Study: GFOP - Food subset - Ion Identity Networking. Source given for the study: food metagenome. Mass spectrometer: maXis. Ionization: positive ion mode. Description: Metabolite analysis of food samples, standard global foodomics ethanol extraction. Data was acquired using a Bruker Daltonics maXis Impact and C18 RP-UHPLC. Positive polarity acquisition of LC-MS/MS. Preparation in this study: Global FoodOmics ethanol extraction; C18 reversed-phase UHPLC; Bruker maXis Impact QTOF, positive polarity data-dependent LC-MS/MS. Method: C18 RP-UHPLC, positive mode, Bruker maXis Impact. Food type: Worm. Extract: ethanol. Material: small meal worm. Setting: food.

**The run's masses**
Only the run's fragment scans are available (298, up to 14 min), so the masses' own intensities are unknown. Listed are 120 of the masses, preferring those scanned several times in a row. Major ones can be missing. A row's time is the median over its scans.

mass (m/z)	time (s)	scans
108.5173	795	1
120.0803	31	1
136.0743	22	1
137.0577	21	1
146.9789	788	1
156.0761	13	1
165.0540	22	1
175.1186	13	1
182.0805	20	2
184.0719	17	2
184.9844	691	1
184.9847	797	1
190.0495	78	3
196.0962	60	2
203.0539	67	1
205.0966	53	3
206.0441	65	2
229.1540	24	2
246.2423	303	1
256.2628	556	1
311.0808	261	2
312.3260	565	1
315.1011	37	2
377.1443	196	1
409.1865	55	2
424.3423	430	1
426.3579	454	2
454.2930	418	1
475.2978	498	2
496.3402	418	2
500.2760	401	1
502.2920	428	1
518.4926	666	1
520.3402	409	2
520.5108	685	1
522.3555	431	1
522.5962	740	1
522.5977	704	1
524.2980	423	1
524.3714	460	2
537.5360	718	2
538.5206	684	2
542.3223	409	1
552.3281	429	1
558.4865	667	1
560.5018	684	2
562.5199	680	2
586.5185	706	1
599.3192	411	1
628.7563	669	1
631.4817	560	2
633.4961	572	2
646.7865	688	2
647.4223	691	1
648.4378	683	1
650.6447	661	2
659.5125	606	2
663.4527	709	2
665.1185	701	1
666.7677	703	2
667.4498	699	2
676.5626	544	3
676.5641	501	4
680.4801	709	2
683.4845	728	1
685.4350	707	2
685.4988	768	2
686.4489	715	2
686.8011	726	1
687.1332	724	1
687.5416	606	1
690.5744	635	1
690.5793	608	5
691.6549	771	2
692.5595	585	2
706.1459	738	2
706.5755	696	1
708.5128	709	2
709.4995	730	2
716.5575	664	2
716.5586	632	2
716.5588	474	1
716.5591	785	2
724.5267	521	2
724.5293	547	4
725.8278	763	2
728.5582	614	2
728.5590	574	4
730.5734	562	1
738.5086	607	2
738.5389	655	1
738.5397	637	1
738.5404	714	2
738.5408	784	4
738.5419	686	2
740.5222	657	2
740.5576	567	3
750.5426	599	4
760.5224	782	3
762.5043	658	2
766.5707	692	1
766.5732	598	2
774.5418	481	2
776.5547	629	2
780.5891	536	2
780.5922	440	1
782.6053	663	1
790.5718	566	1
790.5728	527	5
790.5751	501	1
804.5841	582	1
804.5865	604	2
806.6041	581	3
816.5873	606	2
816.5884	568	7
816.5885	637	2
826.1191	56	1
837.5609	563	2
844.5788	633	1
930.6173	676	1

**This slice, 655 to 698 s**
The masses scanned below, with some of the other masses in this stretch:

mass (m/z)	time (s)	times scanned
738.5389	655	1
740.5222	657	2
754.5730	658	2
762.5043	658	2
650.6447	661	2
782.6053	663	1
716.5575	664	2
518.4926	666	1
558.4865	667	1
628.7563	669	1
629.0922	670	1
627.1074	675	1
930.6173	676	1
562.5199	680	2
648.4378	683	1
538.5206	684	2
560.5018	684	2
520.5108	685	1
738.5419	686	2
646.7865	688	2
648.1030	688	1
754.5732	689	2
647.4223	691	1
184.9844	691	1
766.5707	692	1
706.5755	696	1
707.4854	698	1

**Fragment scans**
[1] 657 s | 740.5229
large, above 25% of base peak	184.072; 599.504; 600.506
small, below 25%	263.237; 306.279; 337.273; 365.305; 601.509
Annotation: Ion formula C41H75NO8P+; adduct and structure open. Likely class: Glycerophospholipids.
Peak formulas, by exact mass:
263.237: C18H31O+
306.279: C20H36NO+
337.273: C21H37O3+
365.305: C23H41O3+
599.504: C39H67O4+

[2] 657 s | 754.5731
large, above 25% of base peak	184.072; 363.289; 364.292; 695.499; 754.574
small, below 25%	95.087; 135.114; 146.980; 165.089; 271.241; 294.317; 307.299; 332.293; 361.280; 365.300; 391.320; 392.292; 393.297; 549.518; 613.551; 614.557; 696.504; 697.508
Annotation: Ion formula C43H81NO7P+; adduct and structure open. Likely class: Glycerophospholipids.
Peak formulas, by exact mass:
165.089: C10H13O2+
271.241: C20H31+
307.299: C21H39O+
332.293: C22H38NO+
363.289: C23H39O3+
391.320: C25H43O3+
613.551: C41H73O3+
614.557: C37H77NO3P+
695.499: C40H72O7P+ (loss of C3H9N)
754.574: C43H81NO7P+ precursor

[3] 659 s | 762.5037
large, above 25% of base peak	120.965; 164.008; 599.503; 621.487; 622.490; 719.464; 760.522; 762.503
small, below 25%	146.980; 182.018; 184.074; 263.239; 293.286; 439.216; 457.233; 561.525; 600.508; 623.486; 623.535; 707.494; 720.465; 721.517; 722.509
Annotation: Ion formula C41H74NNaO8P+; adduct and structure open. Likely class: Glycerophospholipids.
Peak formulas, by exact mass:
146.980: C2H5NaO4P+
164.008: C2H8NNaO4P+
182.018: C2H10NNaO5P+
623.535: C40H72NaO3+
719.464: C39H69NaO8P+ (loss of C2H5N)
762.503: C41H74NNaO8P+ precursor

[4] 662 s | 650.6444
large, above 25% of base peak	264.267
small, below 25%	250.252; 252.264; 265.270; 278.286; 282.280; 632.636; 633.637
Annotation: [M+H]+ of Cer 18:1;O2/24:0, C42H83NO3 (rule-based lipid annotation). Double-bond positions are not determined.
Peak formulas, by exact mass:
250.252: C17H32N+
264.267: C18H34N+
282.280: C18H36NO+
632.636: C42H82NO2+ (loss of H2O)

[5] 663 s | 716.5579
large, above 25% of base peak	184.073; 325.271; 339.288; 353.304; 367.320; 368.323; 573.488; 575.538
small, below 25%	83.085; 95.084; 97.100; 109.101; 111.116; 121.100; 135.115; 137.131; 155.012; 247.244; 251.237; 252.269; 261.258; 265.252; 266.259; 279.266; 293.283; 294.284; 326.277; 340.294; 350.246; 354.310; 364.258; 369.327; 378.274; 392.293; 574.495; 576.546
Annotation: Ion formula C40H79NO7P+; adduct and structure open. Likely class: Glycerophospholipids.
Peak formulas, by exact mass:
83.085: C6H11+
97.100: C7H13+
109.101: C8H13+
111.116: C8H15+
121.100: C9H13+
251.237: C17H31O+
252.269: C17H34N+
261.258: C19H33+
265.252: C18H33O+
279.266: C19H35O+
293.283: C20H37O+
325.271: C20H37O3+
339.288: C21H39O3+
353.304: C22H41O3+
364.258: C18H39NO4P+
367.320: C23H43O3+
378.274: C19H41NO4P+
573.488: C37H65O4+
574.495: C33H69NO4P+
575.538: C38H71O3+
576.546: C34H75NO3P+

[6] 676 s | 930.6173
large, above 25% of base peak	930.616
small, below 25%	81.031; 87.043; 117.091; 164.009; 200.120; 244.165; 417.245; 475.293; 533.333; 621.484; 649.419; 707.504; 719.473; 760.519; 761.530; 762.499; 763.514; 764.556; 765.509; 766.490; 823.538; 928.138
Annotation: Fragments with one fitting formula: 117.091 C6H13O2+, 87.043 C4H7O2+.

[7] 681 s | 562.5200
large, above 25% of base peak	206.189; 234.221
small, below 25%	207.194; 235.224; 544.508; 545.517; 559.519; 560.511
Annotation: A weak lead: Cer 36:3;O2, C36H67NO3, [M+H]+.
Peak formulas, by exact mass:
206.189: C14H24N+
234.221: C16H28N+
544.508: C36H66NO2+ (loss of H2O)

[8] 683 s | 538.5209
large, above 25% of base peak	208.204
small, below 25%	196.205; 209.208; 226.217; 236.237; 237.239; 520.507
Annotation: A weak lead: Cer 34:1;O2, C34H67NO3, [M+H]+.
Peak formulas, by exact mass:
196.205: C13H26N+
208.204: C14H26N+
226.217: C14H28NO+
236.237: C16H30N+
520.507: C34H66NO2+ (loss of H2O)

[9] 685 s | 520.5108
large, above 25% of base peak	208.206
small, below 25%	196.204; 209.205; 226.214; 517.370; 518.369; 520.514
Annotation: Comes out with scan 8, and the two masses fit one molecule, C34H67NO3, as [M+H]+ there and [M+H-H2O]+ here. Likely the lipid Cer 34:1;O2 (C34H67NO3, [M+H-H2O]+).
Peak formulas, by exact mass:
196.204: C13H26N+
208.206: C14H26N+
226.214: C14H28NO+

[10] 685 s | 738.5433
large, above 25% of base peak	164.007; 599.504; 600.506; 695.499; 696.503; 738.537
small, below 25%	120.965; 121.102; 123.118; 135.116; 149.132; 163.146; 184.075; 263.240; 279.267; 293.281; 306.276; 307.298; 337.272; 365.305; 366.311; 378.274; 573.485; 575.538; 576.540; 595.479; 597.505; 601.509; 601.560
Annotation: Ion C40H78NNaO7P+, likely [M+Na]+ of C40H78NO7P; structure open. Likely class: Glycerophospholipids.
Peak formulas, by exact mass:
121.102: C9H13+
135.116: C10H15+
149.132: C11H17+
164.007: C2H8NNaO4P+
365.305: C23H41O3+
695.499: C38H73NaO7P+ (loss of C2H5N)
738.537: C40H78NNaO7P+ precursor

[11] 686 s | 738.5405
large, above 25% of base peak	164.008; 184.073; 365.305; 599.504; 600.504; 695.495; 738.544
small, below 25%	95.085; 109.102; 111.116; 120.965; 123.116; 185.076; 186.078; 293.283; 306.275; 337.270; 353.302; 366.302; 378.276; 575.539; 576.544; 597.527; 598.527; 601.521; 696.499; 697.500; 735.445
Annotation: Tentative composition C40H78NNaO7P+. Likely class: Glycerophospholipids.
Peak formulas, by exact mass:
95.085: C7H11+
109.102: C8H13+
111.116: C8H15+
123.116: C9H15+
164.008: C2H8NNaO4P+
306.275: C18H37NNaO+
365.305: C23H41O3+
601.521: C39H69O4+
695.495: C38H73NaO7P+ (loss of C2H5N)
738.544: C40H78NNaO7P+ precursor

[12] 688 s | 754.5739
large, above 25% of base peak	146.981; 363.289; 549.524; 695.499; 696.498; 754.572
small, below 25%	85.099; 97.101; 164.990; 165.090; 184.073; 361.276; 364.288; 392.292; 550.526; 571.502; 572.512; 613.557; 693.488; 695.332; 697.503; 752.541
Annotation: Lipid PC O-33:1 (C41H82NO7P, [M+Na]+); chains and positions are not fixed.
Peak formulas, by exact mass:
97.101: C7H13+
146.981: C2H5NaO4P+
165.090: C10H13O2+
363.289: C23H39O3+
695.499: C38H73NaO7P+ (loss of C3H9N)
754.572: C41H82NNaO7P+ precursor

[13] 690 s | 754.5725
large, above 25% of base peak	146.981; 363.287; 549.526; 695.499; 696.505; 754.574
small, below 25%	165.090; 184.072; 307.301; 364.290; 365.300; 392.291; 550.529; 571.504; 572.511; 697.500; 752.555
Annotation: Lipid PC O-33:1 (C41H82NO7P, [M+Na]+); chains and positions are not fixed.
Peak formulas, by exact mass:
146.981: C2H5NaO4P+
165.090: C10H13O2+
365.300: C21H42NaO3+
695.499: C38H73NaO7P+ (loss of C3H9N)
754.574: C41H82NNaO7P+ precursor

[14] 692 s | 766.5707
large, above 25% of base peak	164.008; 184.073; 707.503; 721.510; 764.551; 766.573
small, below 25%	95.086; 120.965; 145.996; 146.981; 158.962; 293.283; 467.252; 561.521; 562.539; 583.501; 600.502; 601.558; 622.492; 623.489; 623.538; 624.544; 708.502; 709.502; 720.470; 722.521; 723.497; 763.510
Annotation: Tentative composition C44H81NO7P+.
Peak formulas, by exact mass:
95.086: C7H11+
293.283: C20H37O+
467.252: C25H40O6P+
561.521: C37H69O3+
622.492: C37H69NO4P+
624.544: C38H75NO3P+
707.503: C41H72O7P+ (loss of C3H9N)
708.502: C41H73O7P+•
721.510: C42H74O7P+ (loss of C2H7N)
722.521: C42H75O7P+•
766.573: C44H81NO7P+ precursor

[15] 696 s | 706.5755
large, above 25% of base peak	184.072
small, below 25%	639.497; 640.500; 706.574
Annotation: Level 3: PC O-31:0 | C39H80NO7P | [M+H]+. Only the total of carbons and double bonds is known.

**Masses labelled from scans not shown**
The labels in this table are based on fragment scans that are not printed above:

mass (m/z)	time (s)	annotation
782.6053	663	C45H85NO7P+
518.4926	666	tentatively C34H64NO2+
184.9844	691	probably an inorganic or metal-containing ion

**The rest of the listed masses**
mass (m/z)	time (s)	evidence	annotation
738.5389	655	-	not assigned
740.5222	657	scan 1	C41H75NO8P+
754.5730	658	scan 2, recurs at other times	C43H81NO7P+ (perhaps background, or a peak's tail)
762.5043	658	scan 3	C41H74NNaO8P+
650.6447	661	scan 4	Cer 18:1;O2/24:0, C42H83NO3 [M+H]+
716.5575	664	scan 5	C40H79NO7P+
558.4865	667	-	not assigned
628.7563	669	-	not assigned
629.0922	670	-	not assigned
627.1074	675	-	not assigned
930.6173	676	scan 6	not assigned
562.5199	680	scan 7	tentatively Cer 36:3;O2, C36H67NO3 [M+H]+
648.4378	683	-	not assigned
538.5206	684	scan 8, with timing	probably [M+H]+ of the molecule that gives 520.5108 (likely Cer 34:1;O2)
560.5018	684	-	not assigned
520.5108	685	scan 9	likely Cer 34:1;O2, C34H67NO3 [M+H-H2O]+
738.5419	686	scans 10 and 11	probably C40H78NO7P [M+Na]+
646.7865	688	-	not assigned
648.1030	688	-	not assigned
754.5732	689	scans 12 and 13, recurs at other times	PC O-33:1, C41H82NO7P [M+Na]+ (perhaps background, or a peak's tail)
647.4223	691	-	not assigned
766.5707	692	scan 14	tentatively C44H81NO7P+
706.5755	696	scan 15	PC O-31:0, C39H80NO7P [M+H]+
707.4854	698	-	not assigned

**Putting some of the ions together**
- At 685 s, 2 masses probably come from one molecule, likely Cer 34:1;O2 (C34H67NO3): 520.5108 [M+H-H2O]+ and 538.5206 [M+H]+.